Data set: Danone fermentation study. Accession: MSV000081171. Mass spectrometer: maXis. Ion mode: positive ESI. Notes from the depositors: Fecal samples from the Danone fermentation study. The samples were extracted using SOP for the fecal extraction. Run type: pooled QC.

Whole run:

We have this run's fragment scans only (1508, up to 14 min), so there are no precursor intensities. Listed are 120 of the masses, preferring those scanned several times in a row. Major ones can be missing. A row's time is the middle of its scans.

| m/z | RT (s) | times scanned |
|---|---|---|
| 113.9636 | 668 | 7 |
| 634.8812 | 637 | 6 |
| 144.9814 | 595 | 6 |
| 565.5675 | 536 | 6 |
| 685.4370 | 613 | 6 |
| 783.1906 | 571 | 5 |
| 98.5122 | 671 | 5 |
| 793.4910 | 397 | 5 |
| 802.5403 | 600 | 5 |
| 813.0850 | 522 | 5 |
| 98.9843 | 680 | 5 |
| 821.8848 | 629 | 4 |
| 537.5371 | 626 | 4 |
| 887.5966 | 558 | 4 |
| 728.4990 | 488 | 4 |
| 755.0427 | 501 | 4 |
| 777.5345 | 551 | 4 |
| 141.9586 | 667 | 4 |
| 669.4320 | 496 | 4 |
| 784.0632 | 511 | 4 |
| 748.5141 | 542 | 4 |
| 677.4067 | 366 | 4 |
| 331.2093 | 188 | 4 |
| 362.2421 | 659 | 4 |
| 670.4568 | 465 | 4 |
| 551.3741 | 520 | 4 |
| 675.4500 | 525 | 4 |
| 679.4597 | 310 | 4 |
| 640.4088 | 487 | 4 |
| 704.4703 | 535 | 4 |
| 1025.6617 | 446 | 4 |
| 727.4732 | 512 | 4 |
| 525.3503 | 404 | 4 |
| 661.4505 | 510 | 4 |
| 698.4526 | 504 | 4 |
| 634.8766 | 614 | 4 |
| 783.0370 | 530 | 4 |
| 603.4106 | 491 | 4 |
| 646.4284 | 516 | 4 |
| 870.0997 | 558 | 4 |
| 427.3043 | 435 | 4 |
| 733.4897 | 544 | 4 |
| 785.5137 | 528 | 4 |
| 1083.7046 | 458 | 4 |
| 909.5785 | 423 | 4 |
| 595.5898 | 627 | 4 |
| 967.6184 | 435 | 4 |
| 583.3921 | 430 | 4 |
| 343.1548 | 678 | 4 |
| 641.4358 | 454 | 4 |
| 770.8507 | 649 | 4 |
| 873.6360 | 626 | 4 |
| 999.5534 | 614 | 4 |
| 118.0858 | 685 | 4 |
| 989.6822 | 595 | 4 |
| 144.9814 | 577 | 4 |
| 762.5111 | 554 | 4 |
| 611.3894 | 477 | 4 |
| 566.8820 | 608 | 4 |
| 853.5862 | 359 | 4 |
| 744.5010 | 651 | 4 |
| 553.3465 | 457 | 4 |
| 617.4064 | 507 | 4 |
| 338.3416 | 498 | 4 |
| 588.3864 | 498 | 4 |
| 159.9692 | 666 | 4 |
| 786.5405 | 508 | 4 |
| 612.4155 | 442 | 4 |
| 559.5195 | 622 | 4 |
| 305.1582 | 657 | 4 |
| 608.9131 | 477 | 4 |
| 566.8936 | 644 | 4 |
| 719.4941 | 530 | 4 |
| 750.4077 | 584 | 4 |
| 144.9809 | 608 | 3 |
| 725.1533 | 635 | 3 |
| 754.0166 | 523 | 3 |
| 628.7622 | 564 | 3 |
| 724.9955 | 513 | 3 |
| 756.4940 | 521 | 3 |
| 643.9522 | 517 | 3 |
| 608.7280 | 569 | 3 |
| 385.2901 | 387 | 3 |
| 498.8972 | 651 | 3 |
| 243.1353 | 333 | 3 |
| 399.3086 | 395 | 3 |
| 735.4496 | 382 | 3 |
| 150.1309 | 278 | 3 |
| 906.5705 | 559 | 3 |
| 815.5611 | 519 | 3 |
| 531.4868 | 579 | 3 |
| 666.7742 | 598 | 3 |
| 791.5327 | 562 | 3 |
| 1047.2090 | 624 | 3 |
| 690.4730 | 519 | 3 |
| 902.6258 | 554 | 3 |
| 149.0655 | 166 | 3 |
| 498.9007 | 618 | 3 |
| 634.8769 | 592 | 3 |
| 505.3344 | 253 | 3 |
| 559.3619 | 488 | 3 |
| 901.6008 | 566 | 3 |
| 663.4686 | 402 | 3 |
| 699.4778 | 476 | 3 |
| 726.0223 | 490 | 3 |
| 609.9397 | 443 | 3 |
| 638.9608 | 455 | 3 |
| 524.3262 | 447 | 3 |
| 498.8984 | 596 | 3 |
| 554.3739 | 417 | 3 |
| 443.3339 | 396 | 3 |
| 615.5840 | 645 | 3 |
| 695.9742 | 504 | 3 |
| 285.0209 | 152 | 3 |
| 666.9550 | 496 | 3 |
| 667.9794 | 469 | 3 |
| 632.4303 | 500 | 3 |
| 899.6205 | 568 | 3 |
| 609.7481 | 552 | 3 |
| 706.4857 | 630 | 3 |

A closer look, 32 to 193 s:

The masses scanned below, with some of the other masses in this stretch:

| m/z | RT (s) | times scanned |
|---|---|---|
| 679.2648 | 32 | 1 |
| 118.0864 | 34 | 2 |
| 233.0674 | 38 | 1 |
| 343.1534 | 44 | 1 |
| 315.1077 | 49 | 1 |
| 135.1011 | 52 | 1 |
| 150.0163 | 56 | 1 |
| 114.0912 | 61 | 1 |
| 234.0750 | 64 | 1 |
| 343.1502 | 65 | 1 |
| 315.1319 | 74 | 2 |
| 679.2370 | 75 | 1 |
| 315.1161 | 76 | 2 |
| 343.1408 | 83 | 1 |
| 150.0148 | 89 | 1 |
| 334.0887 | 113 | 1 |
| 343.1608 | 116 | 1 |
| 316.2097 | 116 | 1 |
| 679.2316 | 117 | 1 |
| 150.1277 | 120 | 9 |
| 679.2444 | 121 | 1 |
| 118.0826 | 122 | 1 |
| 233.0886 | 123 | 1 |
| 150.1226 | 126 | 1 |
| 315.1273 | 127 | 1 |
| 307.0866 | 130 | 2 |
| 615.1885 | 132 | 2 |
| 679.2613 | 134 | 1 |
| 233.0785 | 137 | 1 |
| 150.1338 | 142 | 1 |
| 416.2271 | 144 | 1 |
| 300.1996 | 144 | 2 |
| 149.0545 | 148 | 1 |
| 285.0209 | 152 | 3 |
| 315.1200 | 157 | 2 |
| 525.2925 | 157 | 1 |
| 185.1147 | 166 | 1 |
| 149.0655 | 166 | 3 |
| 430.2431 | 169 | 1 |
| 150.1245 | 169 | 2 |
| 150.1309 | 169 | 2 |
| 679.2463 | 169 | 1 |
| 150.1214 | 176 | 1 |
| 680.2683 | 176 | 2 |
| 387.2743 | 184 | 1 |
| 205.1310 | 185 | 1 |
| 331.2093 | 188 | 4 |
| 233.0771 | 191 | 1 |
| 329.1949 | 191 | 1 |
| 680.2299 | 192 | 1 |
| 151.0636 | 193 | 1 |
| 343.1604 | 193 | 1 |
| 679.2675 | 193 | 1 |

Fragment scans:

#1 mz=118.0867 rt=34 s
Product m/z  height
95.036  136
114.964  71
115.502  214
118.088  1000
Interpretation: Best ion formula, uncertain: C5H12NO2+. This scan alone may not settle the call.

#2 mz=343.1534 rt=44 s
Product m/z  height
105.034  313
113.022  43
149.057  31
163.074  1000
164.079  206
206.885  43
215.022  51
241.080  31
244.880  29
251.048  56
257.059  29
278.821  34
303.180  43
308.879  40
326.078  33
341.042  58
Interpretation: [M+H]+ of C20H22O5; probably Di(propylene glycol) dibenzoate, CC(COCC(C)OC(=O)c1ccccc1)OC(=O)c1ccccc1 or a near isomer. This scan alone may not settle the call. Confidence 0.72.
Structure candidates for C20H22O5 [M+H]+, most likely first:
40% Di(propylene glycol) dibenzoate, CC(COCC(C)OC(=O)c1ccccc1)OC(=O)c1ccccc1
9% 2-(2-benzoyloxypropoxy)propyl benzoate, CC(COC(=O)c1ccccc1)OCC(C)OC(=O)c1ccccc1
8% 3-(3-benzoyloxypropoxy)propyl benzoate, O=C(OCCCOCCCOC(=O)c1ccccc1)c1ccccc1
7% 2-(1-benzoyloxypropan-2-yloxy)propyl benzoate, CC(COC(=O)c1ccccc1)OC(C)COC(=O)c1ccccc1
36% other
Assigned peaks:
105.034 C7H5O+
163.074 C10H11O2+

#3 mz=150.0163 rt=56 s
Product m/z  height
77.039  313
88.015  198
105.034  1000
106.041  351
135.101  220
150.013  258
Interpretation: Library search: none. No confident formula.

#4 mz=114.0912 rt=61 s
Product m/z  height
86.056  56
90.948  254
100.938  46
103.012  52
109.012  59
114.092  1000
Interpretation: Best ion formula, uncertain: C6H12NO+.

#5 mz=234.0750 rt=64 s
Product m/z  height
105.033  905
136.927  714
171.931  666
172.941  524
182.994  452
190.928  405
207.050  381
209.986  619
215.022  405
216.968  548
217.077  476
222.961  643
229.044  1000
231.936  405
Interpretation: Best ion formula, uncertain: C10H13NNaO4+. This ion alone may not settle the call.

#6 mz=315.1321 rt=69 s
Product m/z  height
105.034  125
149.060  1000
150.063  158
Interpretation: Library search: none. Formula candidates: C17H19N2O4+ 0.22.

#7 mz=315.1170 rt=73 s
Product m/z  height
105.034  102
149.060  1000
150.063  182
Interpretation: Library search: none. Formula candidates: C13H19N2O7+ 0.09.

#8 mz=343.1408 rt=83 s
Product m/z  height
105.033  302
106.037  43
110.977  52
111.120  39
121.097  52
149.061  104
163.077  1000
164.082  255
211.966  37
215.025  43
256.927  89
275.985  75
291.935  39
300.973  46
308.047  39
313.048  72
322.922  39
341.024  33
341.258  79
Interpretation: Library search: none. No confident formula. Neutral losses: C6H12O6 to 163.077. Fragments with one fitting formula: 121.097 C4H13N2O2+.

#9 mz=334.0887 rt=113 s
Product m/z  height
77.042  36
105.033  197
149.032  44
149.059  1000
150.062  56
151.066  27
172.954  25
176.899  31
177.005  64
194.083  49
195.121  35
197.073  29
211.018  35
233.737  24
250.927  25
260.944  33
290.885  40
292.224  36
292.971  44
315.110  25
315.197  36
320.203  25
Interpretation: Best ion formula, uncertain: C14H17NNaO7+. This ion alone may not settle the call. Confidence 0.62.
Assigned peaks:
105.033 C7H5O+
149.059 C9H9O2+

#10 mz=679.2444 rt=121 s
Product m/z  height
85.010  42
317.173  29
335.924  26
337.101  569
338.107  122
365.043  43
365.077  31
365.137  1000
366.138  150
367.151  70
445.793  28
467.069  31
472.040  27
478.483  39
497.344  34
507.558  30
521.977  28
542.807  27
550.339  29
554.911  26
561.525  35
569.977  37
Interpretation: Best ion formula, uncertain: C35H35N8O5S+. This scan alone may not settle the call. Confidence 0.71.
Structure candidates for C35H34N8O5S [M+H]+, most likely first:
19% [C-]#[N+]C(=Cc1cc2c(s1)-c1ccc(N(C)CCOC(=O)NCc3ccc(COc4nc(N)nc5nc[nH]c45)cc3)cc1C2(C)C)C(=O)OC
10% COC(=O)C(C#N)=Cc1cc2c(s1)-c1ccc(N(C)CCOC(=O)NCc3ccc(COc4nc(N)nc5nc[nH]c45)cc3)cc1C2(C)C
71% other
Assigned peaks:
85.010 C4H5S+

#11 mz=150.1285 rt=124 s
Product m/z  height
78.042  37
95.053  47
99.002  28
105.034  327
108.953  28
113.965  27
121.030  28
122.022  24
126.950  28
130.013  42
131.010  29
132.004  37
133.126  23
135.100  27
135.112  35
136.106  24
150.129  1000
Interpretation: Best ion formula, uncertain: C10H16N+. This scan alone may not settle the call.

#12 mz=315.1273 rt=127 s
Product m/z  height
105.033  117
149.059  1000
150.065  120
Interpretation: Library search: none. Formula candidates: C11H23O10+ 0.21.

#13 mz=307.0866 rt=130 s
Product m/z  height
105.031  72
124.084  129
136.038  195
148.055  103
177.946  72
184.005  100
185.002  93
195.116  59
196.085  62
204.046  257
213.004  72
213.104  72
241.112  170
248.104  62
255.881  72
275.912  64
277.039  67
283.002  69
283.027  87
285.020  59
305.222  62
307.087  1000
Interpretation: Best ion formula, uncertain: C13H15N4O3S+. This scan alone may not settle the call.

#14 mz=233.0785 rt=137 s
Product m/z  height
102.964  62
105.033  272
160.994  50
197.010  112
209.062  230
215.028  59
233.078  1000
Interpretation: Ion formula C11H14NaO4+; adduct and structure open. This ion alone may not settle the call.

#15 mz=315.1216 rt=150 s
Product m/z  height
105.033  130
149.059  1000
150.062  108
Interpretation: [M+H]+ of C18H18O5; best candidate, uncertain: Diethylene glycol dibenzoate, O=C(OCCOCCOC(=O)c1ccccc1)c1ccccc1. Confidence 0.62.
Structure candidates for C18H18O5 [M+H]+, most likely first:
62% Diethylene glycol dibenzoate, O=C(OCCOCCOC(=O)c1ccccc1)c1ccccc1
38% other
Assigned peaks:
105.033 C7H5O+
149.059 C9H9O2+

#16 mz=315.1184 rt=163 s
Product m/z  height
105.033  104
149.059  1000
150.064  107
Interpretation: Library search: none. Formula candidates: C13H19N2O7+ 0.52. The first would be C13H18N2O7 as [M+H]+. Under C13H19N2O7+: assigned ions: 149.059 C9H9O2+, 105.033 C7H5O+.

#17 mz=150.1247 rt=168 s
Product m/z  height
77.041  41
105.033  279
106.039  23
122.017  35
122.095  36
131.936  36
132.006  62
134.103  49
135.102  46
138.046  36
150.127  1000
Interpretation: Best ion formula, uncertain: C10H16N+.

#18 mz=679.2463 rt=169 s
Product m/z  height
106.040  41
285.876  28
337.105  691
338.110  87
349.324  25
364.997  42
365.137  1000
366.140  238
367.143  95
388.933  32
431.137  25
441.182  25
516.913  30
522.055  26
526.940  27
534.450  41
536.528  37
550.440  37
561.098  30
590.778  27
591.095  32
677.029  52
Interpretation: Best ion formula, uncertain: C35H35N8O5S+. This scan alone may not settle the call. Confidence 0.69.
Structure candidates for C35H34N8O5S [M+H]+, most likely first:
13% [C-]#[N+]C(=Cc1cc2c(s1)-c1ccc(N(C)CCOC(=O)NCc3ccc(COc4nc(N)nc5nc[nH]c45)cc3)cc1C2(C)C)C(=O)OC
7% COC(=O)C(C#N)=Cc1cc2c(s1)-c1ccc(N(C)CCOC(=O)NCc3ccc(COc4nc(N)nc5nc[nH]c45)cc3)cc1C2(C)C
80% other
Assigned peaks:
106.040 C5H4N3+

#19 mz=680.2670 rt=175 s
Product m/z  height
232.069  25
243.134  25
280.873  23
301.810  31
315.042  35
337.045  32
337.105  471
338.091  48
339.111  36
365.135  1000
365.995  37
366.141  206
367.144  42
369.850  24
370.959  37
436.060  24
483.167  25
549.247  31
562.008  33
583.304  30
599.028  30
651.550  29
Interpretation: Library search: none. No confident formula.

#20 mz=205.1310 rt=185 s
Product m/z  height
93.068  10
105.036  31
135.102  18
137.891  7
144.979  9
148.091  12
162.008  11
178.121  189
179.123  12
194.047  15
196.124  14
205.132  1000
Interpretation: Ion formula C10H18N2NaO+; adduct and structure open. This scan alone may not settle the call. Confidence 0.92.
Assigned peaks:
178.121 C9H17NNaO+
205.132 C10H18N2NaO+ (precursor)

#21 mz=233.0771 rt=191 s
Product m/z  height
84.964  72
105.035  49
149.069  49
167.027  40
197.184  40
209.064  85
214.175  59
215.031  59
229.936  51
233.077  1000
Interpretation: Best ion formula, uncertain: C11H14NaO4+. This ion alone may not settle the call.

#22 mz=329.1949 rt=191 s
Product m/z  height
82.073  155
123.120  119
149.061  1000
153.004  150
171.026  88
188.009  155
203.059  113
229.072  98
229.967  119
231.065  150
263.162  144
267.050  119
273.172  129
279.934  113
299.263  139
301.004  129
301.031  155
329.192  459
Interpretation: Best ion formula, uncertain: C17H29O6+. This ion alone may not settle the call.

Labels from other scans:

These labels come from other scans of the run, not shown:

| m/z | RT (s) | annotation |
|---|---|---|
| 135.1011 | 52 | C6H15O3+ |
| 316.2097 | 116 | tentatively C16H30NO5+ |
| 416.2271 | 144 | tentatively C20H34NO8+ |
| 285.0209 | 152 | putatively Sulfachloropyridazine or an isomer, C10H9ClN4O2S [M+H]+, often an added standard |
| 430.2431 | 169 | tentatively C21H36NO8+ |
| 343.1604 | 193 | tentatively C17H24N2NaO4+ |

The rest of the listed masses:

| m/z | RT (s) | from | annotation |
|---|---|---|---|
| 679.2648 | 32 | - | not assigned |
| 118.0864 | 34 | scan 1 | tentatively C5H12NO2+ |
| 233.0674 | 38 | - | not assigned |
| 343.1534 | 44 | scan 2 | likely Di(propylene glycol) dibenzoate or an isomer, C20H22O5 [M+H]+, usually a lab contaminant |
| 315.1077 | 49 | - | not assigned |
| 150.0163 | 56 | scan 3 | not assigned |
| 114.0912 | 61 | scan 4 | tentatively C6H12NO+ |
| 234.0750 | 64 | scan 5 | tentatively C10H13NNaO4+ |
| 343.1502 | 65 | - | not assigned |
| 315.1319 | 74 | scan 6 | not assigned |
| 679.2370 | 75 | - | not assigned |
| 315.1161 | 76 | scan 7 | not assigned |
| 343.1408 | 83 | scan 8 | not assigned |
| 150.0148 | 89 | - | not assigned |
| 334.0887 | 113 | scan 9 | tentatively C14H17NNaO7+ |
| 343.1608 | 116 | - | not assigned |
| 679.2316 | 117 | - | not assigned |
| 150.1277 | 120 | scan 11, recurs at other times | tentatively C10H16N+ (perhaps background, or a peak's tail) |
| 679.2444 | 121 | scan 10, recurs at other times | tentatively C35H35N8O5S+ (perhaps background, or a peak's tail) |
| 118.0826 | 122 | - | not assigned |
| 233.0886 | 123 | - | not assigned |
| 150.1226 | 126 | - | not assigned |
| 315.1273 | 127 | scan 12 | not assigned |
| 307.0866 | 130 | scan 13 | tentatively C13H15N4O3S+ |
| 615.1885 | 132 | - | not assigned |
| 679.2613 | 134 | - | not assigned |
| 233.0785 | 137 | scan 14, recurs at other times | probably C11H14NaO4+ (perhaps background, or a peak's tail) |
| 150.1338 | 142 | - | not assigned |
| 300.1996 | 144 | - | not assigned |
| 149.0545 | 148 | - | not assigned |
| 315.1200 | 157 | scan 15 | tentatively Diethylene glycol dibenzoate, C18H18O5 [M+H]+, usually a lab contaminant |
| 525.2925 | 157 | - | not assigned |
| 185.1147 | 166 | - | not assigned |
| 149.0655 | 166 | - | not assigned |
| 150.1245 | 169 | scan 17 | tentatively C10H16N+ |
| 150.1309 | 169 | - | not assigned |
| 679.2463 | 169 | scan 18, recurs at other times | tentatively C35H35N8O5S+ (perhaps background, or a peak's tail) |
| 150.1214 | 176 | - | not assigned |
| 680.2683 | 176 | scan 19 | not assigned |
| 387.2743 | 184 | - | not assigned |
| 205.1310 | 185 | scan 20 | probably C10H18N2NaO+ |
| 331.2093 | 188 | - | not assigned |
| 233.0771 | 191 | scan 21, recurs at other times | tentatively C11H14NaO4+ (perhaps background, or a peak's tail) |
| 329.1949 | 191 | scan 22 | tentatively C17H29O6+ |
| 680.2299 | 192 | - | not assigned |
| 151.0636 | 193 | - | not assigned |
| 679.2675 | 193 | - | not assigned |